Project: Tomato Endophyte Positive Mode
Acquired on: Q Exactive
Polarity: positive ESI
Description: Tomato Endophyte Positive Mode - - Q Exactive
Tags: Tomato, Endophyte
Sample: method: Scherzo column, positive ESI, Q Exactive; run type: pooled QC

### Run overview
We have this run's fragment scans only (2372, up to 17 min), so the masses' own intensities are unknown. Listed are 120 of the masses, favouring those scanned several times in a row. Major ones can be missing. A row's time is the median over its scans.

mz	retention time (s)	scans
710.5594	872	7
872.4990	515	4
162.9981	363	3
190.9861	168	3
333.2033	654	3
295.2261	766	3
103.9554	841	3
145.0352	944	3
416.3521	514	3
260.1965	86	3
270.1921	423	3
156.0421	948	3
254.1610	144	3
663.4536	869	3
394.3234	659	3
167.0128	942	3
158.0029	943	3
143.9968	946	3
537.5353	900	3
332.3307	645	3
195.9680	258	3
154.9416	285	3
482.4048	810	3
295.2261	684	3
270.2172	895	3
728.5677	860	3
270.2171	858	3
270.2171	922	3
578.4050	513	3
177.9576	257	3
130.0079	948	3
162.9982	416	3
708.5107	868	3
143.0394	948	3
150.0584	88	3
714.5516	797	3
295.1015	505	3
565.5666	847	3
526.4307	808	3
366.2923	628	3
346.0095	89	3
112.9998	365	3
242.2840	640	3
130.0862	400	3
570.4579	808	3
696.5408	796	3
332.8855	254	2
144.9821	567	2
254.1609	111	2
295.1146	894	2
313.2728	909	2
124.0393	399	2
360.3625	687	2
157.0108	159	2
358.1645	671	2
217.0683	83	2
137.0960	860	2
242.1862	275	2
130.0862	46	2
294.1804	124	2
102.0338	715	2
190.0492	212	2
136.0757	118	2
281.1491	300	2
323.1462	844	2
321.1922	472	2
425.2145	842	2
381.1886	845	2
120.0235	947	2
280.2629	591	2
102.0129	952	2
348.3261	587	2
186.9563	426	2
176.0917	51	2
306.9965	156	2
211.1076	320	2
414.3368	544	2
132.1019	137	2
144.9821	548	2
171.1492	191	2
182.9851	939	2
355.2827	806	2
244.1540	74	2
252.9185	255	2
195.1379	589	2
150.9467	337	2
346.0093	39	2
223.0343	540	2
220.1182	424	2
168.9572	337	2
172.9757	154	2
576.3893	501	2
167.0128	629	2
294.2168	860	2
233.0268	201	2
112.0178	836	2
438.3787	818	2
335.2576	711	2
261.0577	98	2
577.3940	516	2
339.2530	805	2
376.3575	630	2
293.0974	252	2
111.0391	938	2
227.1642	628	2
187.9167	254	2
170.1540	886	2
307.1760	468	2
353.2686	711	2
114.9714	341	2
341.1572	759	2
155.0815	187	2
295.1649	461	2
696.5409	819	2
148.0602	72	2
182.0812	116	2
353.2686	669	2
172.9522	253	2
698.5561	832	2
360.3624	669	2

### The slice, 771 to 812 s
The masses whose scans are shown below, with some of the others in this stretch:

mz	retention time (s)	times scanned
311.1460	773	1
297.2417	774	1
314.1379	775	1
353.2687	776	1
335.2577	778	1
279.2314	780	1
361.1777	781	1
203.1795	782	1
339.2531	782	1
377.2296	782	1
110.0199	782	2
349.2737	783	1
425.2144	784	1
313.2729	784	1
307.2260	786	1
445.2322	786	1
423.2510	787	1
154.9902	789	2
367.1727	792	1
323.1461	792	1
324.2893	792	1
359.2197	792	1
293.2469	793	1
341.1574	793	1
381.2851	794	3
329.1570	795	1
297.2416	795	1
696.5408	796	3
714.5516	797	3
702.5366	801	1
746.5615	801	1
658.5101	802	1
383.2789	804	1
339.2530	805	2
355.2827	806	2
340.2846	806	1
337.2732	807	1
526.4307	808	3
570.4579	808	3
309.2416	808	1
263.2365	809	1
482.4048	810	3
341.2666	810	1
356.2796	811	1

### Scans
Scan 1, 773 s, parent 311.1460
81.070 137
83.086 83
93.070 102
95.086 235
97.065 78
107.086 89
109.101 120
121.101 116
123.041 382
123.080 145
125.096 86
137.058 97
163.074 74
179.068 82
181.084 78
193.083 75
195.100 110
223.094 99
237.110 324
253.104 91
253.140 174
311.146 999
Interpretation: Likely formula C14H24O6 ([M+Na]+, ion C14H24NaO6+). This scan alone may not settle the call. Confidence 0.71.
Peak formulas, by exact mass: 81.070 C6H9+; 83.086 C6H11+; 93.070 C7H9+; 95.086 C7H11+; 97.065 C6H9O+; 107.086 C8H11+; 109.101 C8H13+; 121.101 C9H13+; 123.041 C5H8NaO2+; 123.080 C8H11O+; 125.096 C8H13O+; 137.058 C6H10NaO2+; 163.074 C8H12NaO2+; 179.068 C8H12NaO3+; 181.084 C8H14NaO3+; 193.083 C9H14NaO3+; 195.100 C9H16NaO3+; 223.094 C10H16NaO4+; 237.110 C11H18NaO4+; 253.104 C11H18NaO5+; 253.140 C12H22NaO4+; 311.146 C14H24NaO6+ precursor

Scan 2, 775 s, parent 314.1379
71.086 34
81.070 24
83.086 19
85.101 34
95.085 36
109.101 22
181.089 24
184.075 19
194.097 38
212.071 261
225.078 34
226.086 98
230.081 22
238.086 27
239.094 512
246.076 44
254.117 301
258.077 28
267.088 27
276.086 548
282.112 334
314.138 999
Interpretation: Ion formula probably C18H20NO4+. This scan alone may not settle the call. Confidence 0.88.
Peak formulas, by exact mass: 71.086 C5H11+; 81.070 C6H9+; 85.101 C6H13+; 95.085 C7H11+; 109.101 C8H13+; 194.097 C14H12N+; 212.071 C13H10NO2+; 226.086 C14H12NO2+; 238.086 C15H12NO2+; 239.094 C15H13NO2+•; 246.076 C13H12NO4+; 254.117 C16H16NO2+; 258.077 C14H12NO4+; 282.112 C17H16NO3+; 314.138 C18H20NO4+ precursor

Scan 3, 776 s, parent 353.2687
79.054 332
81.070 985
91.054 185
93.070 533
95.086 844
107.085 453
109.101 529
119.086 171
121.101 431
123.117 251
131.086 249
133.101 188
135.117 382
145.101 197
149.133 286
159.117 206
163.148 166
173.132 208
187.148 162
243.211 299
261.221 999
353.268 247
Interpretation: Tentatively the lipid MG 18:3 (C21H36O4, [M+H]+). Confidence 0.57.
Peak formulas, by exact mass: 79.054 C6H7+; 81.070 C6H9+; 91.054 C7H7+; 93.070 C7H9+; 95.086 C7H11+; 107.085 C8H11+; 109.101 C8H13+; 119.086 C9H11+; 121.101 C9H13+; 123.117 C9H15+; 131.086 C10H11+; 133.101 C10H13+; 135.117 C10H15+; 145.101 C11H13+; 149.133 C11H17+; 159.117 C12H15+; 163.148 C12H19+; 173.132 C13H17+; 187.148 C14H19+; 243.211 C18H27+; 261.221 C18H29O+; 353.268 C21H37O4+ precursor

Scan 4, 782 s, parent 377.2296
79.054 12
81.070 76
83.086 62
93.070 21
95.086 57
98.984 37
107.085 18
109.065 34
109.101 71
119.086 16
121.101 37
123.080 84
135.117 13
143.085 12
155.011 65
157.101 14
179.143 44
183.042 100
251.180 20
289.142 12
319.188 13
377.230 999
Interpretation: Likely formula C20H34O5 ([M+Na]+, ion C20H34NaO5+). Confidence 0.90.
Peak formulas, by exact mass: 79.054 C6H7+; 81.070 C6H9+; 83.086 C6H11+; 93.070 C7H9+; 95.086 C7H11+; 107.085 C8H11+; 109.065 C7H9O+; 109.101 C8H13+; 119.086 C9H11+; 121.101 C9H13+; 123.080 C8H11O+; 135.117 C10H15+; 143.085 C11H11+; 157.101 C12H13+; 179.143 C12H19O+; 251.180 C19H23+; 289.142 C15H22NaO4+; 319.188 C17H28NaO4+; 377.230 C20H34NaO5+ precursor

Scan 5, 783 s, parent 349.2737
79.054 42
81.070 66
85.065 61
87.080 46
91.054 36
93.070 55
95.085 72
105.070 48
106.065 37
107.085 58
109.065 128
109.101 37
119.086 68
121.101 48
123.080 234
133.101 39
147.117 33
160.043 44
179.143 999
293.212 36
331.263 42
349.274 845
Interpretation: Tentatively 12,15-Epoxy-13,14-dimethyleicosa-10,12,14-trienoic acid, CCCCCc1oc(C=CCCCCCCCCC(=O)O)c(C)c1C or a related isomer (C22H36O3, [M+H]+). Confidence 0.53.
Peak formulas, by exact mass: 79.054 C6H7+; 81.070 C6H9+; 85.065 C5H9O+; 87.080 C5H11O+; 93.070 C7H9+; 95.085 C7H11+; 105.070 C8H9+; 107.085 C8H11+; 109.065 C7H9O+; 119.086 C9H11+; 121.101 C9H13+; 123.080 C8H11O+; 179.143 C12H19O+; 331.263 C22H35O2+; 349.274 C22H37O3+ precursor

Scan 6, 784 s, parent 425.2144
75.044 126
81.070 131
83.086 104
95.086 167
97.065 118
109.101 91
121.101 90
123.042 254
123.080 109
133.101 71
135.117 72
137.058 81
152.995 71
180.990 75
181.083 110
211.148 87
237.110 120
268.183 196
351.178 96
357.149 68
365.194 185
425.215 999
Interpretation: Ion formula probably C20H34NaO8+. Confidence 0.60.
Peak formulas, by exact mass: 75.044 C3H7O2+; 81.070 C6H9+; 83.086 C6H11+; 95.086 C7H11+; 97.065 C6H9O+; 109.101 C8H13+; 121.101 C9H13+; 123.042 C5H8NaO2+; 123.080 C8H11O+; 133.101 C10H13+; 135.117 C10H15+; 137.058 C6H10NaO2+; 181.083 C8H14NaO3+; 211.148 C16H19+; 237.110 C11H18NaO4+; 268.183 C19H24O+•; 351.178 C17H28NaO6+; 365.194 C18H30NaO6+; 425.215 C20H34NaO8+ precursor

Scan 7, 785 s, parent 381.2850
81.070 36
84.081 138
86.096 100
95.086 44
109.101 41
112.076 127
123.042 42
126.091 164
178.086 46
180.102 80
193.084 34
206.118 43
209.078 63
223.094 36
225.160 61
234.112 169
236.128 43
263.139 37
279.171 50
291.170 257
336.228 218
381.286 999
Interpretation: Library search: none. No confident formula. Precursor loses C2H7N to 336.228. Small ions: 109.101 C8H13+, 95.086 C7H11+, 86.096 C5H12N+, 84.081 C5H10N+, 81.070 C6H9+. Commonly read as 86.096 (leucine or isoleucine immonium), 84.081 (lysine or pipecolate immonium), though other structures fit.

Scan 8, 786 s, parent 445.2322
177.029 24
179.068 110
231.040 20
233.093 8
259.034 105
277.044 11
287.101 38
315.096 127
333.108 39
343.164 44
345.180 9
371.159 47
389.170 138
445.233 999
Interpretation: [M+Na]+ of C20H39O7P; best candidate, uncertain: dibutyl 2-dibutoxyphosphorylbutanedioate, CCCCOC(=O)CC(C(=O)OCCCC)P(=O)(OCCCC)OCCCC. Confidence 0.54. Class: Organic phosphonic acids and derivatives.
Ranked candidates for C20H39O7P [M+Na]+: dibutyl 2-dibutoxyphosphorylbutanedioate, CCCCOC(=O)CC(C(=O)OCCCC)P(=O)(OCCCC)OCCCC (54%); CC(C)COC(=O)CC(C(=O)OCC(C)C)P(=O)(OCC(C)C)OCC(C)C (in silico) (6%); none of these (40%)
Peak formulas, by exact mass: 177.029 C4H11NaO4P+; 179.068 C8H12NaO3+; 231.040 C7H13NaO5P+; 259.034 C8H13NaO6P+; 277.044 C8H15NaO7P+; 287.101 C11H21NaO5P+; 315.096 C12H21NaO6P+; 333.108 C12H23NaO7P+; 343.164 C15H29NaO5P+; 345.180 C15H31NaO5P+; 371.159 C16H29NaO6P+; 389.170 C16H31NaO7P+; 445.233 C20H39NaO7P+ precursor

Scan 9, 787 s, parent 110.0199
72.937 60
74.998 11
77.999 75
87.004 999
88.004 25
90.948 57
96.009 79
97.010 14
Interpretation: Reads as inorganic or metal-containing ion. Confidence 0.92.

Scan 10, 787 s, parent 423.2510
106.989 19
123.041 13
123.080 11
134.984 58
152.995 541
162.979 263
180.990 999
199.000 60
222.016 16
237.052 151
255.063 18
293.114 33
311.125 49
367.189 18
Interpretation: Comes out with scan 8, and the two masses fit one molecule, C20H39O7P, as [M+Na]+ there and [M+H]+ here. [M+H]+ of C20H39O7P; best candidate, uncertain: dibutyl 2-dibutoxyphosphorylbutanedioate, CCCCOC(=O)CC(C(=O)OCCCC)P(=O)(OCCCC)OCCCC. Confidence 0.63.
Ranked candidates for C20H39O7P [M+H]+: dibutyl 2-dibutoxyphosphorylbutanedioate, CCCCOC(=O)CC(C(=O)OCCCC)P(=O)(OCCCC)OCCCC (63%); none of these (37%)
Peak formulas, by exact mass: 134.984 C3H4O4P+; 152.995 C3H6O5P+; 162.979 C4H4O5P+; 180.990 C4H6O6P+; 199.000 C4H8O7P+; 237.052 C8H14O6P+; 311.125 C12H24O7P+

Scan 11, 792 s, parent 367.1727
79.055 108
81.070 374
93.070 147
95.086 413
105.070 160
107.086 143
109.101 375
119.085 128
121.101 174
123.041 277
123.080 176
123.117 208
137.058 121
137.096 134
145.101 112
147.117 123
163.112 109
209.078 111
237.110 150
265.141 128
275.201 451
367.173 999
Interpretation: Likely formula C17H28O7 ([M+Na]+, ion C17H28NaO7+). Confidence 0.73.
Peak formulas, by exact mass: 79.055 C6H7+; 81.070 C6H9+; 93.070 C7H9+; 95.086 C7H11+; 105.070 C8H9+; 107.086 C8H11+; 109.101 C8H13+; 119.085 C9H11+; 121.101 C9H13+; 123.041 C5H8NaO2+; 123.080 C8H11O+; 123.117 C9H15+; 137.058 C6H10NaO2+; 137.096 C9H13O+; 145.101 C11H13+; 147.117 C11H15+; 163.112 C11H15O+; 209.078 C9H14NaO4+; 237.110 C11H18NaO4+; 265.141 C13H22NaO4+; 367.173 C17H28NaO7+ precursor

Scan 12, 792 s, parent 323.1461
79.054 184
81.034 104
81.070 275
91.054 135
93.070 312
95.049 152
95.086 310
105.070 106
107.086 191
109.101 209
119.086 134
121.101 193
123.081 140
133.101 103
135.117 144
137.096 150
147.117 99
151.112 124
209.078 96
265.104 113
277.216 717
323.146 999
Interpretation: Ion formula probably C15H24NaO6+. Confidence 0.66.
Peak formulas, by exact mass: 79.054 C6H7+; 81.034 C5H5O+; 81.070 C6H9+; 91.054 C7H7+; 93.070 C7H9+; 95.049 C6H7O+; 95.086 C7H11+; 105.070 C8H9+; 107.086 C8H11+; 109.101 C8H13+; 119.086 C9H11+; 121.101 C9H13+; 123.081 C8H11O+; 133.101 C10H13+; 135.117 C10H15+; 137.096 C9H13O+; 147.117 C11H15+; 151.112 C10H15O+; 209.078 C9H14NaO4+; 265.104 C12H18NaO5+; 323.146 C15H24NaO6+ precursor

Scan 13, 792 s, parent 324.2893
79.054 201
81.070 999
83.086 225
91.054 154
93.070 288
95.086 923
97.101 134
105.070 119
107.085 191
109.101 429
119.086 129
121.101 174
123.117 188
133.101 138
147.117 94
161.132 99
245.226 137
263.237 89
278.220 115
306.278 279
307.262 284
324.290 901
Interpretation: Likely formula C20H37NO2 ([M+H]+, ion C20H38NO2+). Confidence 0.97.
Peak formulas, by exact mass: 79.054 C6H7+; 81.070 C6H9+; 83.086 C6H11+; 91.054 C7H7+; 93.070 C7H9+; 95.086 C7H11+; 97.101 C7H13+; 105.070 C8H9+; 107.085 C8H11+; 109.101 C8H13+; 119.086 C9H11+; 121.101 C9H13+; 123.117 C9H15+; 133.101 C10H13+; 147.117 C11H15+; 161.132 C12H17+; 245.226 C18H29+; 263.237 C18H31O+; 306.278 C20H36NO+; 307.262 C20H35O2+; 324.290 C20H38NO2+ precursor

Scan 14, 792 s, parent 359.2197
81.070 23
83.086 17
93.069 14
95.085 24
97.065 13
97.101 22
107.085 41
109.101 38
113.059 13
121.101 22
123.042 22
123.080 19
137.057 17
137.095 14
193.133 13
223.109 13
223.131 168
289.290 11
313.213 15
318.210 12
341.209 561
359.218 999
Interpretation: Likely formula C20H32O4 ([M+Na]+, ion C20H32NaO4+). Confidence 0.77.
Peak formulas, by exact mass: 81.070 C6H9+; 95.085 C7H11+; 97.101 C7H13+; 107.085 C8H11+; 109.101 C8H13+; 223.131 C11H20NaO3+; 341.209 C20H30NaO3+; 359.218 C20H32NaO4+ precursor

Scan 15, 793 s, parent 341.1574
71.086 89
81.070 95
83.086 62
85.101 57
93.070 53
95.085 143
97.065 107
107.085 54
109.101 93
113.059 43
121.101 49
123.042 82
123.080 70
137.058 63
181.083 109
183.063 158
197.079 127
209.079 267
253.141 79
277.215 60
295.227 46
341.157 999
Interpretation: Ion formula probably C15H26NaO7+. Confidence 0.60.
Peak formulas, by exact mass: 71.086 C5H11+; 81.070 C6H9+; 83.086 C6H11+; 85.101 C6H13+; 93.070 C7H9+; 95.085 C7H11+; 97.065 C6H9O+; 107.085 C8H11+; 109.101 C8H13+; 113.059 C6H9O2+; 121.101 C9H13+; 123.042 C5H8NaO2+; 123.080 C8H11O+; 137.058 C6H10NaO2+; 181.083 C8H14NaO3+; 183.063 C7H12NaO4+; 197.079 C8H14NaO4+; 209.079 C9H14NaO4+; 253.141 C12H22NaO4+; 341.157 C15H26NaO7+ precursor

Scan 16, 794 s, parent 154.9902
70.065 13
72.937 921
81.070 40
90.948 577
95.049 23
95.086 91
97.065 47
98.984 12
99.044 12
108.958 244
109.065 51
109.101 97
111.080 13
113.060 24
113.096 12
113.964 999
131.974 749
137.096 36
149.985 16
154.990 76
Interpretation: Reads as inorganic or metal-containing ion. Confidence 0.80.

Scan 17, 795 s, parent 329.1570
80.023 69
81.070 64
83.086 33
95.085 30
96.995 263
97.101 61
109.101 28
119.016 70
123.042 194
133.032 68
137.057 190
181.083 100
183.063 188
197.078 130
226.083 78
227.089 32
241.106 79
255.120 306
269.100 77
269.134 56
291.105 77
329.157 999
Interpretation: Likely formula C14H26O7 ([M+Na]+, ion C14H26NaO7+). This scan alone may not settle the call. Confidence 0.76.
Peak formulas, by exact mass: 81.070 C6H9+; 83.086 C6H11+; 95.085 C7H11+; 97.101 C7H13+; 109.101 C8H13+; 123.042 C5H8NaO2+; 137.057 C6H10NaO2+; 181.083 C8H14NaO3+; 183.063 C7H12NaO4+; 197.078 C8H14NaO4+; 241.106 C10H18NaO5+; 255.120 C11H20NaO5+; 269.100 C11H18NaO6+; 329.157 C14H26NaO7+ precursor

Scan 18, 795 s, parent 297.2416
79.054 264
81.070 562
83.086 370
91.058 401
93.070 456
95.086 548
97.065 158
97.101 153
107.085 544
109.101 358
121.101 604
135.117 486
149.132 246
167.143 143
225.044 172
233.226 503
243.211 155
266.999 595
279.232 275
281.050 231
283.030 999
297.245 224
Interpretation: Ion formula probably C18H33O3+. Confidence 0.80.
Peak formulas, by exact mass: 79.054 C6H7+; 81.070 C6H9+; 83.086 C6H11+; 93.070 C7H9+; 95.086 C7H11+; 97.065 C6H9O+; 97.101 C7H13+; 107.085 C8H11+; 109.101 C8H13+; 121.101 C9H13+; 135.117 C10H15+; 149.132 C11H17+; 167.143 C11H19O+; 233.226 C17H29+; 243.211 C18H27+; 279.232 C18H31O2+; 297.245 C18H33O3+ precursor

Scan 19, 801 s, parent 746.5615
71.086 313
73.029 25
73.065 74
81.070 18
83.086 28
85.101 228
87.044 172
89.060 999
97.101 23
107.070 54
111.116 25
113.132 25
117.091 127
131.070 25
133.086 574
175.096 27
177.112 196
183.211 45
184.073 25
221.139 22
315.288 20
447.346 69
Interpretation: Tentatively CCCCCCCCCCCCCOCCOCCOCCOCCOCCOCCOCCOCCOCCOCCOCCOCCO or a related isomer (C37H76O13, [M+NH4]+). Confidence 0.50.
Ranked candidates for C37H76O13 [M+NH4]+: CCCCCCCCCCCCCOCCOCCOCCOCCOCCOCCOCCOCCOCCOCCOCCOCCO (37%); CC(C)CCCCCCCCCCOCCOCCOCCOCCOCCOCCOCCOCCOCCOCCOCCOCCO (4%); none of these (59%)
Peak formulas, by exact mass: 71.086 C5H11+; 73.065 C4H9O+; 85.101 C6H13+; 87.044 C4H7O2+; 89.060 C4H9O2+; 107.070 C4H11O3+; 117.091 C6H13O2+; 133.086 C6H13O3+; 177.112 C8H17O4+; 183.211 C13H27+

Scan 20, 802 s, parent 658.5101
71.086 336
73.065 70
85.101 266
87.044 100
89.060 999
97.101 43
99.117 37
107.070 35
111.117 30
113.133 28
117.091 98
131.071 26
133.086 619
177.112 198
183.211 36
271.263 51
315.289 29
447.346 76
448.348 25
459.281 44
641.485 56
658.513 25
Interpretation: Tentatively C13-Alcohol-10-ethoxylate, CCCCCCCCCCCCCOCCOCCOCCOCCOCCOCCOCCOCCOCCOCCO or a related isomer (C33H68O11, [M+NH4]+). Confidence 0.52. Class: Organooxygen compounds.
Ranked candidates for C33H68O11 [M+NH4]+: C13-Alcohol-10-ethoxylate, CCCCCCCCCCCCCOCCOCCOCCOCCOCCOCCOCCOCCOCCOCCO (38%); CC(C)CCCCCCCCCCOCCOCCOCCOCCOCCOCCOCCOCCOCCOCCO (4%); none of these (58%)
Peak formulas, by exact mass: 71.086 C5H11+; 73.065 C4H9O+; 85.101 C6H13+; 87.044 C4H7O2+; 89.060 C4H9O2+; 97.101 C7H13+; 117.091 C6H13O2+; 133.086 C6H13O3+; 177.112 C8H17O4+; 271.263 C17H35O2+; 459.281 C20H43O11+; 641.485 C33H69O11+; 658.513 C33H72NO11+ precursor

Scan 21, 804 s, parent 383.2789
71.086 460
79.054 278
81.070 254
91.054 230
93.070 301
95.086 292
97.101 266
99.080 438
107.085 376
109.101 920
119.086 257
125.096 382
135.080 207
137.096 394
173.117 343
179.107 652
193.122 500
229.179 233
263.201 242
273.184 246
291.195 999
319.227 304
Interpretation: The ion is C22H39O5+. Confidence 0.99. Class: Fatty Acyls.
Peak formulas, by exact mass: 71.086 C5H11+; 79.054 C6H7+; 81.070 C6H9+; 91.054 C7H7+; 93.070 C7H9+; 95.086 C7H11+; 97.101 C7H13+; 99.080 C6H11O+; 107.085 C8H11+; 109.101 C8H13+; 119.086 C9H11+; 125.096 C8H13O+; 135.080 C9H11O+; 137.096 C9H13O+; 173.117 C9H17O3+; 179.107 C11H15O2+; 193.122 C12H17O2+; 229.179 C13H25O3+; 263.201 C17H27O2+; 319.227 C20H31O3+

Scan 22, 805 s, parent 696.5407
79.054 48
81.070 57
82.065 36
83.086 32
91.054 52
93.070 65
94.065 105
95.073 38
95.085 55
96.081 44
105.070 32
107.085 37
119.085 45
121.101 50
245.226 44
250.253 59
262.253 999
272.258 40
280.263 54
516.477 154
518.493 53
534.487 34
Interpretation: Tentatively the lipid HexCer 34:3;O2 (C40H73NO8, [M+H]+). Confidence 0.56.
Peak formulas, by exact mass: 79.054 C6H7+; 81.070 C6H9+; 91.054 C7H7+; 93.070 C7H9+; 94.065 C6H8N+; 95.085 C7H11+; 96.081 C6H10N+; 119.085 C9H11+; 121.101 C9H13+; 245.226 C18H29+; 250.253 C17H32N+; 262.253 C18H32N+; 280.263 C18H34NO+; 516.477 C34H62NO2+; 518.493 C34H64NO2+

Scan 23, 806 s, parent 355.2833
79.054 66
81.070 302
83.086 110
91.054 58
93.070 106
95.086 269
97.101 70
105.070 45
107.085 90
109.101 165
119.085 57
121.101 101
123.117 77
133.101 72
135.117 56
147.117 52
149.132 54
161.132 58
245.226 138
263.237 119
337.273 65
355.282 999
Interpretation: Likely formula C21H38O4 ([M+H]+, ion C21H39O4+). Confidence 0.95.
Peak formulas, by exact mass: 79.054 C6H7+; 81.070 C6H9+; 83.086 C6H11+; 91.054 C7H7+; 93.070 C7H9+; 95.086 C7H11+; 97.101 C7H13+; 105.070 C8H9+; 107.085 C8H11+; 109.101 C8H13+; 119.085 C9H11+; 121.101 C9H13+; 123.117 C9H15+; 133.101 C10H13+; 135.117 C10H15+; 147.117 C11H15+; 149.132 C11H17+; 161.132 C12H17+; 245.226 C18H29+; 263.237 C18H31O+; 337.273 C21H37O3+; 355.282 C21H39O4+ precursor

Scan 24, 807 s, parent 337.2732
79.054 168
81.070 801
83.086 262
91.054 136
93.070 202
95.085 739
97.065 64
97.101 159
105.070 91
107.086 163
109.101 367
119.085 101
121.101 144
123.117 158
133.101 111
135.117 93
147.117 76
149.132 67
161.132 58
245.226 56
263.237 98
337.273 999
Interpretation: Tentatively the lipid MG 18:2 (C21H38O4, [M+H-H2O]+). Confidence 0.58.
Peak formulas, by exact mass: 79.054 C6H7+; 81.070 C6H9+; 83.086 C6H11+; 91.054 C7H7+; 93.070 C7H9+; 95.085 C7H11+; 97.065 C6H9O+; 97.101 C7H13+; 105.070 C8H9+; 107.086 C8H11+; 109.101 C8H13+; 119.085 C9H11+; 121.101 C9H13+; 123.117 C9H15+; 133.101 C10H13+; 135.117 C10H15+; 147.117 C11H15+; 149.132 C11H17+; 161.132 C12H17+; 245.226 C18H29+; 263.237 C18H31O+; 337.273 C21H37O3+ precursor

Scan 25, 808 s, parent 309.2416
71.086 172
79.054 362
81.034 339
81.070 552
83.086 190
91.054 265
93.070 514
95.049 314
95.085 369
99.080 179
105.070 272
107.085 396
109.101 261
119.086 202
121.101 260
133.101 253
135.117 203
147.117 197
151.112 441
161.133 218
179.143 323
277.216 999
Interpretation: Probably FA 18:3;O methyl ester, C19H32O3, as [M+H]+. Confidence 0.75.
Peak formulas, by exact mass: 71.086 C5H11+; 79.054 C6H7+; 81.034 C5H5O+; 81.070 C6H9+; 83.086 C6H11+; 91.054 C7H7+; 93.070 C7H9+; 95.049 C6H7O+; 95.085 C7H11+; 99.080 C6H11O+; 105.070 C8H9+; 107.085 C8H11+; 109.101 C8H13+; 119.086 C9H11+; 121.101 C9H13+; 133.101 C10H13+; 135.117 C10H15+; 147.117 C11H15+; 151.112 C10H15O+; 161.133 C12H17+; 179.143 C12H19O+; 277.216 C18H29O2+

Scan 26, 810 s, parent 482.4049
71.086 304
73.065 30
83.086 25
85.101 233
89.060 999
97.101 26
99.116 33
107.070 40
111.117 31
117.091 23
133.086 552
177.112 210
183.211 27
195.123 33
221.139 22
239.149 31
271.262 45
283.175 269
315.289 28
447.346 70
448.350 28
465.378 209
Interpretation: Likely formula C25H52O7 ([M+NH4]+, ion C25H56NO7+). Confidence 0.88.
Ranked candidates for C25H52O7 [M+NH4]+: CCCCCCCCCCCCCOCCOCCOCCOCCOCCOCCO (28%); CCCCCCCCCCCC(C)OCCOCCOCCOCCOCCOCCO (in silico) (6%); none of these (66%)
Peak formulas, by exact mass: 71.086 C5H11+; 85.101 C6H13+; 107.070 C4H11O3+; 283.175 C12H27O7+; 465.378 C25H53O7+

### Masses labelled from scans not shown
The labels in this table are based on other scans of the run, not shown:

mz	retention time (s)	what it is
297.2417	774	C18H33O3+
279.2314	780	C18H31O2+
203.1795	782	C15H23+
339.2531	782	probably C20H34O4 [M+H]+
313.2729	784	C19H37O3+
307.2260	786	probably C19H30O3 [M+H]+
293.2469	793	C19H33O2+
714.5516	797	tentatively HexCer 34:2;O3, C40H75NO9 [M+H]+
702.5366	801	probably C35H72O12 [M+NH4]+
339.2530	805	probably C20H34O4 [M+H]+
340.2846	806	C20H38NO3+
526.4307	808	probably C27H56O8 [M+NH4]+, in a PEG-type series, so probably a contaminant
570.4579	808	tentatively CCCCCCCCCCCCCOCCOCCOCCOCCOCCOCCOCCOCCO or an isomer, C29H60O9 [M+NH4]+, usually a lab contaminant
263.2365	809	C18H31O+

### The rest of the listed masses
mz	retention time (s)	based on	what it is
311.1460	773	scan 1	probably C14H24O6 [M+Na]+
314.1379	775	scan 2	tentatively C18H20NO4+
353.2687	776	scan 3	tentatively MG 18:3, C21H36O4 [M+H]+
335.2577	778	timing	probably [M+H-H2O]+ of the molecule that gives 353.2687 (tentatively MG 18:3)
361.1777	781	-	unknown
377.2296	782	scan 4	probably C20H34O5 [M+Na]+
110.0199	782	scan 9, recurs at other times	probably an inorganic or metal-containing ion (perhaps background, or a peak's tail)
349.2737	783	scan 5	tentatively 12,15-Epoxy-13,14-dimethyleicosa-10,12,14-trienoic acid or an isomer, C22H36O3 [M+H]+
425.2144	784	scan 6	tentatively C20H34NaO8+
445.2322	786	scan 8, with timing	probably [M+Na]+ of the molecule that gives 423.2510 (tentatively dibutyl 2-dibutoxyphosphorylbutanedioate), usually a lab contaminant
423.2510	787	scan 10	tentatively dibutyl 2-dibutoxyphosphorylbutanedioate, C20H39O7P [M+H]+, usually a lab contaminant
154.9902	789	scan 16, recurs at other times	probably an inorganic or metal-containing ion (perhaps background, or a peak's tail)
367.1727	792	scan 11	probably C17H28O7 [M+Na]+
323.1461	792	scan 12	tentatively C15H24NaO6+
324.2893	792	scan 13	probably C20H37NO2 [M+H]+
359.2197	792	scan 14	probably C20H32O4 [M+Na]+
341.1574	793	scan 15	tentatively C15H26NaO7+
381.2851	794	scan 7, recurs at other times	unknown (perhaps background, or a peak's tail)
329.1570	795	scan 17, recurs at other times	probably C14H26O7 [M+Na]+ (perhaps background, or a peak's tail)
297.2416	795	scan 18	tentatively C18H33O3+
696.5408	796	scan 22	tentatively HexCer 34:3;O2, C40H73NO8 [M+H]+
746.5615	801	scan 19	tentatively CCCCCCCCCCCCCOCCOCCOCCOCCOCCOCCOCCOCCOCCOCCOCCOCCO or an isomer, C37H76O13 [M+NH4]+, usually a lab contaminant
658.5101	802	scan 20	tentatively C13-Alcohol-10-ethoxylate or an isomer, C33H68O11 [M+NH4]+, usually a lab contaminant
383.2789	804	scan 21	C22H39O5+
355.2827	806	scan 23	probably C21H38O4 [M+H]+
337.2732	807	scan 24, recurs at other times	tentatively MG 18:2, C21H38O4 [M+H-H2O]+ (perhaps background, or a peak's tail)
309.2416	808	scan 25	likely FA 18:3;O methyl ester, C19H32O3 [M+H]+
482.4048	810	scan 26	probably C25H52O7 [M+NH4]+, in a PEG-type series, so probably a contaminant
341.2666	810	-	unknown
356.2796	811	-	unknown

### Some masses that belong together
- At 776 s, 2 masses probably come from one molecule, tentatively MG 18:3 (C21H36O4): 353.2687 [M+H]+ and 335.2577 [M+H-H2O]+.
- At 787 s, 2 masses probably come from one molecule, tentatively dibutyl 2-dibutoxyphosphorylbutanedioate (C20H39O7P), usually a lab contaminant: 423.2510 [M+H]+ and 445.2322 [M+Na]+.